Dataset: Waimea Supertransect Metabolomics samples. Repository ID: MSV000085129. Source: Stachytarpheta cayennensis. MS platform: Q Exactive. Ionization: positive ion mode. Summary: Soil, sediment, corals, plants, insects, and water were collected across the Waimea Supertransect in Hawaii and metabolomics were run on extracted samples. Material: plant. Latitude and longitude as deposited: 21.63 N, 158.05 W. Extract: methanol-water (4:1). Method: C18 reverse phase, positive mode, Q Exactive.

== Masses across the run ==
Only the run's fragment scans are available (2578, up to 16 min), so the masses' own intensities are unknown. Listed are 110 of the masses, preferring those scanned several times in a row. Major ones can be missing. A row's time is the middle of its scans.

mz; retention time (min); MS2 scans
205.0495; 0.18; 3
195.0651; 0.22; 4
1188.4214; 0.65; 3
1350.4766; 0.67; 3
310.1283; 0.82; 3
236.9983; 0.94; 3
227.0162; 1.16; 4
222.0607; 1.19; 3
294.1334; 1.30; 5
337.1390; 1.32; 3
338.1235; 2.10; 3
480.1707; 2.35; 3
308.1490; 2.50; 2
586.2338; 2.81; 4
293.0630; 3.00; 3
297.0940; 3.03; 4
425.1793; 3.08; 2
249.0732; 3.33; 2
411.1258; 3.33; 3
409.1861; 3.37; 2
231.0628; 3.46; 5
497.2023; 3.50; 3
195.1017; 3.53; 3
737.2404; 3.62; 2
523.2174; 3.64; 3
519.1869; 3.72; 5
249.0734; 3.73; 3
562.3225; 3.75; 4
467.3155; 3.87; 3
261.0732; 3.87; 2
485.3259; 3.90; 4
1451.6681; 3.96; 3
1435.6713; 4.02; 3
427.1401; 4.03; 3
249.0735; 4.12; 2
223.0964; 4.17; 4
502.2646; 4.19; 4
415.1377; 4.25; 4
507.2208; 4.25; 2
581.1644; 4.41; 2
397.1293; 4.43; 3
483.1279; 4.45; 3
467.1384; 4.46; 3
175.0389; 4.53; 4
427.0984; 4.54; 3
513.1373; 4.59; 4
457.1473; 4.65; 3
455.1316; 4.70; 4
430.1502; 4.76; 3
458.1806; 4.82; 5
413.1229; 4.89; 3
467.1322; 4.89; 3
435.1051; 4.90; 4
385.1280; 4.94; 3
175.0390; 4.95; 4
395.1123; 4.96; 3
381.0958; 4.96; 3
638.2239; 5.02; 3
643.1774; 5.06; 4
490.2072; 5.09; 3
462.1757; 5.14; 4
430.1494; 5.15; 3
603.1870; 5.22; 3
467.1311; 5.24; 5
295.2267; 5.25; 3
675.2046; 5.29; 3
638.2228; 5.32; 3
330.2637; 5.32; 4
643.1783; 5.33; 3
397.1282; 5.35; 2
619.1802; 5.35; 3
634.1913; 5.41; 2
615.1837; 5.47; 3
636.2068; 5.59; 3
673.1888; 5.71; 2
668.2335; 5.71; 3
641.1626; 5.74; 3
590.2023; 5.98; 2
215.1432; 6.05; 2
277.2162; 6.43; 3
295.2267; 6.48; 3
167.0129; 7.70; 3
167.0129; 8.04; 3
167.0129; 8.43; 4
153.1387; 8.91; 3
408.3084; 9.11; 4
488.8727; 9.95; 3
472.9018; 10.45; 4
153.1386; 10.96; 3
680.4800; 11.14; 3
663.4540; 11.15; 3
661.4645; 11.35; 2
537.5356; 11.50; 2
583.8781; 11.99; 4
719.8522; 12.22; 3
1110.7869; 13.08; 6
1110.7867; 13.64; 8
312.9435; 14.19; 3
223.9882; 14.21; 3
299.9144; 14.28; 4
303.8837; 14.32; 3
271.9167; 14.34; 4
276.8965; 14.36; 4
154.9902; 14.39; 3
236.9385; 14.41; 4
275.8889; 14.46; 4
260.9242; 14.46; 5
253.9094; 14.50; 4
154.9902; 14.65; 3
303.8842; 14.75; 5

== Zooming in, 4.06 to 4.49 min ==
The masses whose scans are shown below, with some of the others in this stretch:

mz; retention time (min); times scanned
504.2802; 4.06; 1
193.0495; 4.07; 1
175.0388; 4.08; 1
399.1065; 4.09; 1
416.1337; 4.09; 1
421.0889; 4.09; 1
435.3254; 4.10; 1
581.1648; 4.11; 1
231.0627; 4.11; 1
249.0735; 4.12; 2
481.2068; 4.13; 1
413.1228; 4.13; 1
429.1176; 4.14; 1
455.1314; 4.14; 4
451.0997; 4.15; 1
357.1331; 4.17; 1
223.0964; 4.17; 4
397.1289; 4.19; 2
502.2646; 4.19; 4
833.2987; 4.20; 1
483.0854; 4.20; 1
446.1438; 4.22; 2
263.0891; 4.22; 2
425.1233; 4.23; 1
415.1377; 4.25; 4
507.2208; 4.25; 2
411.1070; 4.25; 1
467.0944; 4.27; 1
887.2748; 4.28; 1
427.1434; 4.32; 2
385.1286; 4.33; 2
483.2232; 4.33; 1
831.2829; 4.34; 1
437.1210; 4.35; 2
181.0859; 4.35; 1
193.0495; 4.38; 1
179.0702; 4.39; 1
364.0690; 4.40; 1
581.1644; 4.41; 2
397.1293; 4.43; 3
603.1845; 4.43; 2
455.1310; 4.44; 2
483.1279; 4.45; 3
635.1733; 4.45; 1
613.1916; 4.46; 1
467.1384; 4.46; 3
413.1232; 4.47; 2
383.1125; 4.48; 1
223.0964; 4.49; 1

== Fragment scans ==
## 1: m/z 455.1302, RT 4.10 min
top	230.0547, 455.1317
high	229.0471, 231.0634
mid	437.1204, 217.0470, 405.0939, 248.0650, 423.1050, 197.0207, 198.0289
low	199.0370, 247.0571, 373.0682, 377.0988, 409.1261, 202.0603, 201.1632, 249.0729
Ion formula probably C22H24NaO9+. Another ion of the same compound would help confirm this. Estimated probability 0.79.
Peak assignments:
- m/z 455.1317 precursor
- m/z 437.1204 C22H22NaO8+ loss of H2O
- m/z 423.1050 C21H20NaO8+ loss of CH4O
- m/z 409.1261 C21H22NaO7+ loss of CH2O2
- m/z 231.0634 C11H12NaO4+
- m/z 230.0547 C11H11NaO4+•
- m/z 229.0471 C11H10NaO4+
- m/z 217.0470 C10H10NaO4+
- m/z 199.0370 C10H8NaO3+
- m/z 198.0289 C10H7NaO3+•
- m/z 197.0207 C10H6NaO3+

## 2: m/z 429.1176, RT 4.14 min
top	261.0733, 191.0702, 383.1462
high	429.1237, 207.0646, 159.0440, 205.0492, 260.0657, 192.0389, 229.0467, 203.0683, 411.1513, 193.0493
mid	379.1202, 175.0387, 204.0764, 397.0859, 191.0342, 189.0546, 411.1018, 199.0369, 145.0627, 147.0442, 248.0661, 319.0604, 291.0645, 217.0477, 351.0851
Likely calcium adduct ion: CaC17H24N3O6Na+. Estimated probability 0.63.

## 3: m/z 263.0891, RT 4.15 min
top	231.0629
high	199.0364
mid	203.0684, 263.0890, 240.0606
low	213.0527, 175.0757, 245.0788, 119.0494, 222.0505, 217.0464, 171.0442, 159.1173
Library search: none. No confident formula. Mass differences fit CH4O to 231.0629, C2H4O2 to 203.0684.

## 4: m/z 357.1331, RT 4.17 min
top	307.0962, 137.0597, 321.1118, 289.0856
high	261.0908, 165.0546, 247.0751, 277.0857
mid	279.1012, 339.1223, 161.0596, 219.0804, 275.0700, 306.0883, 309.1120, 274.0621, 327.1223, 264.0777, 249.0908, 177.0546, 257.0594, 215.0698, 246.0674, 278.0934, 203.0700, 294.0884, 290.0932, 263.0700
The ion is C20H21O6+. Estimated probability 1.00.
Peak assignments:
- m/z 309.1120 C19H17O4+ loss of CH4O2
- m/z 294.0884 C18H14O4+•
- m/z 278.0934 C18H14O3+•
- m/z 277.0857 C18H13O3+
- m/z 275.0700 C18H11O3+
- m/z 274.0621 C18H10O3+•
- m/z 263.0700 C17H11O3+
- m/z 261.0908 C18H13O2+
- m/z 249.0908 C17H13O2+
- m/z 247.0751 C17H11O2+
- m/z 246.0674 C17H10O2+•
- m/z 219.0804 C16H11O+
- m/z 215.0698 C13H11O3+
- m/z 203.0700 C12H11O3+
- m/z 177.0546 C10H9O3+
- m/z 165.0546 C9H9O3+
- m/z 161.0596 C10H9O2+
- m/z 137.0597 C8H9O2+

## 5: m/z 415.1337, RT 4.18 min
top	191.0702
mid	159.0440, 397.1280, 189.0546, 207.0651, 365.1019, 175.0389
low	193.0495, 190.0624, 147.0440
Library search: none. Formula candidates: C13H29NaO11P+, score 0.12.

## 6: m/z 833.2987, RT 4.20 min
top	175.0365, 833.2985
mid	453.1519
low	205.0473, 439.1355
Likely formula C42H50O16 ([M+Na]+, ion C42H50NaO16+). Estimated probability 0.84.
Chance of each structure for C42H50O16 [M+Na]+:
- COc1cc(C(O)C(CO)Oc2c(OC)cc(C3OCC4C(c5cc(OC)c(OC(CO)C(O)c6ccc(O)c(OC)c6)c(OC)c5)OCC34)cc2OC)ccc1O: 0.22
- COc1cc(C(O)C(CO)Oc2ccc(C(O)C(CO)Oc3c(OC)cc(C4OCC5C(c6cc(OC)c(O)c(OC)c6)OCC45)cc3OC)cc2OC)ccc1O: 0.06
- COc1cc(C(O)C(CO)Oc2c(OC)cc(C(O)C(CO)Oc3c(OC)cc(C4Oc5c(OC)cc(C=CCO)cc5C4CO)cc3OC)cc2OC)ccc1O: 0.05
- COc1cc(C(O)C(CO)Oc2c(OC)cc(C3OCC4C(c5cc(OC)c(OC(CO)C(O)c6cccc(O)c6OC)c(OC)c5)OCC34)cc2OC)ccc1O: 0.04
- none of these: 0.63
Peak assignments:
- m/z 833.2985 precursor
- m/z 453.1519 C23H26NaO8+
- m/z 205.0473 C9H10NaO4+
- m/z 175.0365 C8H8NaO3+

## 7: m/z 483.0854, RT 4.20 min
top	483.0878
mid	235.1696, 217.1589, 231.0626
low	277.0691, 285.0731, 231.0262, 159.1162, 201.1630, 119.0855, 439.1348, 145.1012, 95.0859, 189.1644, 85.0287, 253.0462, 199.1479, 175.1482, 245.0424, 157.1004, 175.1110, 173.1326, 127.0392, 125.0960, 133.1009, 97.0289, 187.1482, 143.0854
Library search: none. No confident formula. Fragments with one fitting formula: 173.1326 C13H17+, 145.1012 C11H13+, 143.0854 C11H11+, 127.0392 C6H7O3+, 125.0960 C8H13O+, 119.0855 C9H11+, 97.0289 C5H5O2+, 95.0859 C7H11+, 85.0287 C4H5O2+.

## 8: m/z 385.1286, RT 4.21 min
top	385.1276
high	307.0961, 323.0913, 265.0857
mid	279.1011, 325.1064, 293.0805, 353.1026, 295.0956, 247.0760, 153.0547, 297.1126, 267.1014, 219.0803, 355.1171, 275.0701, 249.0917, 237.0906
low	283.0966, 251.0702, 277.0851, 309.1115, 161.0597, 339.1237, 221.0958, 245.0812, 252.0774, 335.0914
The ion is C21H21O7+. Estimated probability 1.00.
Peak assignments:
- m/z 385.1276 precursor
- m/z 353.1026 C20H17O6+ loss of CH4O
- m/z 339.1237 C20H19O5+ loss of CH2O2
- m/z 335.0914 C20H15O5+
- m/z 323.0913 C19H15O5+ loss of C2H6O2
- m/z 297.1126 C18H17O4+ loss of C3H4O3
- m/z 283.0966 C17H15O4+
- m/z 275.0701 C18H11O3+
- m/z 267.1014 C17H15O3+
- m/z 265.0857 C17H13O3+
- m/z 251.0702 C16H11O3+
- m/z 249.0917 C17H13O2+
- m/z 247.0760 C17H11O2+
- m/z 245.0812 C14H13O4+
- m/z 221.0958 C16H13O+
- m/z 219.0803 C16H11O+
- m/z 161.0597 C10H9O2+
- m/z 153.0547 C8H9O3+

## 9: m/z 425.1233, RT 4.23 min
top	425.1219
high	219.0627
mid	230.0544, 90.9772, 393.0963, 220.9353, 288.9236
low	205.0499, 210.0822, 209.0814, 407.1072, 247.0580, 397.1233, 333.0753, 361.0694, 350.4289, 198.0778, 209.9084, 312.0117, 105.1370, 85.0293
Ion formula probably C23H21O8+. This scan alone may not settle the call.

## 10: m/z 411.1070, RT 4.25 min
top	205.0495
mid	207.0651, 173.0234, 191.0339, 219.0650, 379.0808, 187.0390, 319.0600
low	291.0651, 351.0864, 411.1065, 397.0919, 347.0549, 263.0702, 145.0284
Ion formula probably C22H19O8+. Estimated probability 0.52.
Peak assignments:
- m/z 411.1065 precursor
- m/z 397.0919 C21H17O8+ loss of CH2
- m/z 351.0864 C20H15O6+ loss of C2H4O2
- m/z 347.0549 C20H11O6+
- m/z 319.0600 C19H11O5+ loss of C3H8O3
- m/z 291.0651 C18H11O4+
- m/z 263.0702 C17H11O3+
- m/z 219.0650 C12H11O4+
- m/z 207.0651 C11H11O4+
- m/z 205.0495 C11H9O4+
- m/z 191.0339 C10H7O4+
- m/z 187.0390 C11H7O3+
- m/z 145.0284 C9H5O2+

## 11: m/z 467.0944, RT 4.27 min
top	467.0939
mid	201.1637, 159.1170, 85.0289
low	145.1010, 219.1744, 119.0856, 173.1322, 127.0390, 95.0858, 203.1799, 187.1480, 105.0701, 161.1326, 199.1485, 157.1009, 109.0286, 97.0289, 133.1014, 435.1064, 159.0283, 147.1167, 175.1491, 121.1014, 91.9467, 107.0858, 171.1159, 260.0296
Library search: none. No confident formula. Fragments with one fitting formula: 161.1326 C12H17+, 159.1170 C12H15+, 147.1167 C11H15+, 133.1014 C10H13+, 127.0390 C6H7O3+, 121.1014 C9H13+, 119.0856 C9H11+, 109.0286 C6H5O2+, 107.0858 C8H11+, 105.0701 C8H9+, 97.0289 C5H5O2+, 95.0858 C7H11+, 85.0289 C4H5O2+.

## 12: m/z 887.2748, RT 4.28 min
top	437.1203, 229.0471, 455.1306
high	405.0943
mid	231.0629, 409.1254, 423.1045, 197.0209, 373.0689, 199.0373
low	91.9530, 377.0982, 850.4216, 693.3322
Ion formula probably C44H48NaO18+.

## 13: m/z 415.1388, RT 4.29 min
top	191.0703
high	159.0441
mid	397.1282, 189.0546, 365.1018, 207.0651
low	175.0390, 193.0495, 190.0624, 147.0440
The ion is C22H23O8+. Estimated probability 1.00.
Peak assignments:
- m/z 397.1282 C22H21O7+ loss of H2O
- m/z 365.1018 C21H17O6+
- m/z 207.0651 C11H11O4+
- m/z 193.0495 C10H9O4+
- m/z 191.0703 C11H11O3+
- m/z 189.0546 C11H9O3+
- m/z 175.0390 C10H7O3+
- m/z 159.0441 C10H7O2+
- m/z 147.0440 C9H7O2+

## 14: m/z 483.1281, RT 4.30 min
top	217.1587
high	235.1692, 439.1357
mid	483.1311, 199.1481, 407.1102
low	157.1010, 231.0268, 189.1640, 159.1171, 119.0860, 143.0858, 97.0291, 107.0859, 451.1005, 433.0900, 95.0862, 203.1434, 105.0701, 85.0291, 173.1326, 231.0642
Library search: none. No confident formula. Fragments with one fitting formula: 159.1171 C12H15+, 143.0858 C11H11+, 119.0860 C9H11+, 107.0859 C8H11+, 97.0291 C5H5O2+.

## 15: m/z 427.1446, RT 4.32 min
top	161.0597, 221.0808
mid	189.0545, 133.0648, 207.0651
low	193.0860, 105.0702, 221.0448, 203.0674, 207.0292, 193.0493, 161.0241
Level 4: C16H27O13+.
Peak assignments:
- m/z 221.0808 C12H13O4+
- m/z 221.0448 C11H9O5+
- m/z 207.0651 C11H11O4+
- m/z 207.0292 C10H7O5+
- m/z 193.0860 C11H13O3+
- m/z 193.0493 C10H9O4+
- m/z 189.0545 C11H9O3+
- m/z 161.0597 C10H9O2+
- m/z 161.0241 C9H5O3+
- m/z 133.0648 C9H9O+
- m/z 105.0702 C8H9+

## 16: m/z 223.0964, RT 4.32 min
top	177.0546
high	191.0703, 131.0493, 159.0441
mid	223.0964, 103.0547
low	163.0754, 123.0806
Likely formula C12H14O4 ([M+H]+, ion C12H15O4+). Estimated probability 0.91.
Chance of each structure for C12H14O4 [M+H]+:
- dimethyl 2-benzylpropanedioate, COC(=O)C(Cc1ccccc1)C(=O)OC: 0.06
- dimethyl 3,3a,6,6a-tetrahydropentalene-1,4-dicarboxylate, COC(=O)C1=CCC2C(C(=O)OC)=CCC12: 0.04
- none of these: 0.90
Peak assignments:
- m/z 223.0964 precursor
- m/z 191.0703 C11H11O3+ loss of CH4O
- m/z 177.0546 C10H9O3+ loss of C2H6O
- m/z 163.0754 C10H11O2+ loss of C2H4O2
- m/z 159.0441 C10H7O2+
- m/z 131.0493 C9H7O+ loss of C3H8O3
- m/z 123.0806 C8H11O+
- m/z 103.0547 C8H7+

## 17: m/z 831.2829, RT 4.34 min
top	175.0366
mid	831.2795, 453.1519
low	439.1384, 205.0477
Likely formula C42H48O16 ([M+Na]+, ion C42H48NaO16+). Estimated probability 0.84.
Chance of each structure for C42H48O16 [M+Na]+:
- COc1cc(C(=O)C(CO)Oc2c(OC)cc(C3OCC4C(c5cc(OC)c(OC(CO)C(O)c6ccc(O)c(OC)c6)c(OC)c5)OCC34)cc2OC)ccc1O (in silico): 0.07
- COc1cc(C(=O)C(CO)Oc2ccc(C(O)C(CO)Oc3c(OC)cc(C4OCC5C(c6cc(OC)c(O)c(OC)c6)OCC45)cc3OC)cc2OC)ccc1O (in silico): 0.03
- COc1cc(C(=O)C(CO)Oc2c(OC)cc(C3OCC4C(c5cc(OC)c(OC(CO)C(O)c6cccc(O)c6OC)c(OC)c5)OCC34)cc2OC)ccc1O (in silico): 0.03
- none of these: 0.87
Peak assignments:
- m/z 831.2795 precursor
- m/z 453.1519 C23H26NaO8+
- m/z 439.1384 C22H24NaO8+
- m/z 205.0477 C9H10NaO4+
- m/z 175.0366 C8H8NaO3+

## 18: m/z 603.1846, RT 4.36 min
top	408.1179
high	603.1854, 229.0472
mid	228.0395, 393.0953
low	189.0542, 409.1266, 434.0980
Likely formula C31H32O11 ([M+Na]+, ion C31H32NaO11+). Estimated probability 0.91. Class: 2-arylbenzofuran flavonoids. This scan alone may not settle the call.
Chance of each structure for C31H32O11 [M+Na]+:
- COc1cc(C(=O)C(CO)Oc2c(OC)cc(C3Oc4c(OC)cc(C=CC=O)cc4C3CO)cc2OC)ccc1O (in silico): 0.15
- none of these: 0.85
Peak assignments:
- m/z 603.1854 precursor
- m/z 409.1266 C21H22NaO7+
- m/z 408.1179 C21H21NaO7+•
- m/z 393.0953 C20H18NaO7+
- m/z 229.0472 C11H10NaO4+
- m/z 228.0395 C11H9NaO4+•
- m/z 189.0542 C11H9O3+

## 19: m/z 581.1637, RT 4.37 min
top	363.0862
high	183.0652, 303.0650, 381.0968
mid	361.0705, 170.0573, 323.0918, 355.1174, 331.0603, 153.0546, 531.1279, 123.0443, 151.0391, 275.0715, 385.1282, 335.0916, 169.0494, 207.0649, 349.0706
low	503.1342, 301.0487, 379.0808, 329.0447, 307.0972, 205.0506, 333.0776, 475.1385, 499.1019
Ion formula probably C30H29O12+. Estimated probability 0.74.
Peak assignments:
- m/z 503.1342 C28H23O9+ loss of C2H6O3
- m/z 475.1385 C27H23O8+
- m/z 385.1282 C21H21O7+
- m/z 381.0968 C21H17O7+
- m/z 363.0862 C21H15O6+
- m/z 361.0705 C21H13O6+
- m/z 355.1174 C20H19O6+
- m/z 349.0706 C20H13O6+
- m/z 335.0916 C20H15O5+
- m/z 333.0776 C20H13O5+
- m/z 331.0603 C20H11O5+
- m/z 323.0918 C19H15O5+
- m/z 307.0972 C19H15O4+
- m/z 303.0650 C19H11O4+
- m/z 275.0715 C18H11O3+
- m/z 207.0649 C11H11O4+
- m/z 205.0506 C11H9O4+
- m/z 183.0652 C9H11O4+
- m/z 170.0573 C8H10O4+•
- m/z 169.0494 C8H9O4+
- m/z 153.0546 C8H9O3+
- m/z 151.0391 C8H7O3+
- m/z 123.0443 C7H7O2+

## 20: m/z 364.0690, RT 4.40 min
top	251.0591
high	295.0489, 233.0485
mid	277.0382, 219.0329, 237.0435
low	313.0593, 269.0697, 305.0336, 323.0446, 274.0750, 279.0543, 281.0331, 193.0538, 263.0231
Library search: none. Formula candidates: C13H18NO9S+, score 0.72. Assuming C13H18NO9S+: fragments: 323.0446 C11H15O9S+, 305.0336 C11H13O8S+, 295.0489 C10H15O8S+, 281.0331 C9H13O8S+, 279.0543 C10H15O7S+, 277.0382 C10H13O7S+, 274.0750 C11H16NO5S+, 263.0231 C9H11O7S+, 251.0591 C9H15O6S+, 237.0435 C8H13O6S+, 233.0485 C9H13O5S+, 219.0329 C8H11O5S+, 193.0538 C7H13O4S+.

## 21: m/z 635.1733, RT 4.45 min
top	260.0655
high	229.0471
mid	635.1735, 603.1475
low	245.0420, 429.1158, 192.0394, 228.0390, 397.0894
Ion formula probably C31H32NaO13+. Estimated probability 0.66.
Peak assignments:
- m/z 635.1735 precursor
- m/z 603.1475 C30H28NaO12+ loss of CH4O
- m/z 429.1158 C20H22NaO9+
- m/z 397.0894 C19H18NaO8+
- m/z 260.0655 C12H13NaO5+•
- m/z 245.0420 C11H10NaO5+
- m/z 229.0471 C11H10NaO4+

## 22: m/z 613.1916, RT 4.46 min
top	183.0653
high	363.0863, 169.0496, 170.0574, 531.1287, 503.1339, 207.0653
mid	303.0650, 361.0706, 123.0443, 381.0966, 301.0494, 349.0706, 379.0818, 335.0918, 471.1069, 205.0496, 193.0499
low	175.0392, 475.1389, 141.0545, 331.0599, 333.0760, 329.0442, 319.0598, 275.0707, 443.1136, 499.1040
Likely formula C31H32O13 ([M+H]+, ion C31H33O13+). Estimated probability 0.86.
Peak assignments:
- m/z 531.1287 C29H23O10+
- m/z 503.1339 C28H23O9+
- m/z 499.1040 C28H19O9+
- m/z 475.1389 C27H23O8+
- m/z 379.0818 C21H15O7+
- m/z 363.0863 C21H15O6+
- m/z 361.0706 C21H13O6+
- m/z 349.0706 C20H13O6+
- m/z 335.0918 C20H15O5+
- m/z 333.0760 C20H13O5+
- m/z 331.0599 C20H11O5+
- m/z 303.0650 C19H11O4+
- m/z 275.0707 C18H11O3+
- m/z 207.0653 C11H11O4+
- m/z 205.0496 C11H9O4+
- m/z 193.0499 C10H9O4+
- m/z 183.0653 C9H11O4+
- m/z 175.0392 C10H7O3+
- m/z 170.0574 C8H10O4+•
- m/z 169.0496 C8H9O4+
- m/z 141.0545 C7H9O3+
- m/z 123.0443 C7H7O2+

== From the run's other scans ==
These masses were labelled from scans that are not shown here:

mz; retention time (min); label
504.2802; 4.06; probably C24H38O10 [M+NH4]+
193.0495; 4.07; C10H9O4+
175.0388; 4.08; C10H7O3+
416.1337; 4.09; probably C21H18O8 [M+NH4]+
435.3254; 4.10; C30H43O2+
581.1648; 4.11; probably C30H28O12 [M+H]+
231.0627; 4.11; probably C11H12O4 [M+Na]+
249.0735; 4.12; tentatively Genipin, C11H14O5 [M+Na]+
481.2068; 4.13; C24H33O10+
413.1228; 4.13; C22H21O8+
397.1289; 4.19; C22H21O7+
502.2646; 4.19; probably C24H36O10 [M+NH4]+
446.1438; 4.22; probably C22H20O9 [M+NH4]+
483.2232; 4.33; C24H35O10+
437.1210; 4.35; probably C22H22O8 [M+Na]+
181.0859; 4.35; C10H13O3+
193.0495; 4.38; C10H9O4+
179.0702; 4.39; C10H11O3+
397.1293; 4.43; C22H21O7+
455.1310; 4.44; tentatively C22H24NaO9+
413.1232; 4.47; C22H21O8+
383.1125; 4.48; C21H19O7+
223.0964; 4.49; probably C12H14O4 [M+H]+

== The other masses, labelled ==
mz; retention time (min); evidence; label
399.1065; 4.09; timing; probably [M+H]+ of the molecule that gives 416.1337 (C21H18O8)
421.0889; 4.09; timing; probably [M+Na]+ of the molecule that gives 416.1337 (C21H18O8)
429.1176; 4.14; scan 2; probably a calcium adduct ion
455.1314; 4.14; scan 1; tentatively C22H24NaO9+
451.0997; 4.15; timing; probably [M+Na]+ of the molecule that gives 446.1438 (C22H20O9)
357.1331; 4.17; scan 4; C20H21O6+
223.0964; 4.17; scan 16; probably C12H14O4 [M+H]+
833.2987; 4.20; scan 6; probably C42H50O16 [M+Na]+
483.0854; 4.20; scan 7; unknown
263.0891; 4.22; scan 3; unknown
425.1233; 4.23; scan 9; tentatively C23H21O8+
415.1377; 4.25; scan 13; C22H23O8+
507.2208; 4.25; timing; probably [M+Na]+ of the molecule that gives 502.2646 (C24H36O10)
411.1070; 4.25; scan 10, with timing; probably [M+H-H2O]+ of the molecule that gives 446.1438 (C22H20O9)
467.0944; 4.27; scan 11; unknown
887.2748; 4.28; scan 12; tentatively C44H48NaO18+
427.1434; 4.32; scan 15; C16H27O13+
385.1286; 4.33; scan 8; C21H21O7+
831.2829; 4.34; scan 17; probably C42H48O16 [M+Na]+
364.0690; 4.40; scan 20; unknown
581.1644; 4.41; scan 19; tentatively C30H29O12+
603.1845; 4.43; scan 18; probably C31H32O11 [M+Na]+
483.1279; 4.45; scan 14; unknown
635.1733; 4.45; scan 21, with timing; probably [M+Na]+ of the molecule that gives 613.1916 (C31H32O13)
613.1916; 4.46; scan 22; probably C31H32O13 [M+H]+
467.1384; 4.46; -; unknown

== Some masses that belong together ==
- At 4.09 min, 3 masses probably come from one molecule, C21H18O8: 416.1337 [M+NH4]+, 399.1065 [M+H]+ and 421.0889 [M+Na]+.
- At 4.19 min, 2 masses probably come from one molecule, C24H36O10: 502.2646 [M+NH4]+ and 507.2208 [M+Na]+.
- At 4.22 min, 3 masses probably come from one molecule, C22H20O9: 446.1438 [M+NH4]+, 451.0997 [M+Na]+ and 411.1070 [M+H-H2O]+.
- At 4.46 min, 2 masses probably come from one molecule, C31H32O13: 613.1916 [M+H]+ and 635.1733 [M+Na]+.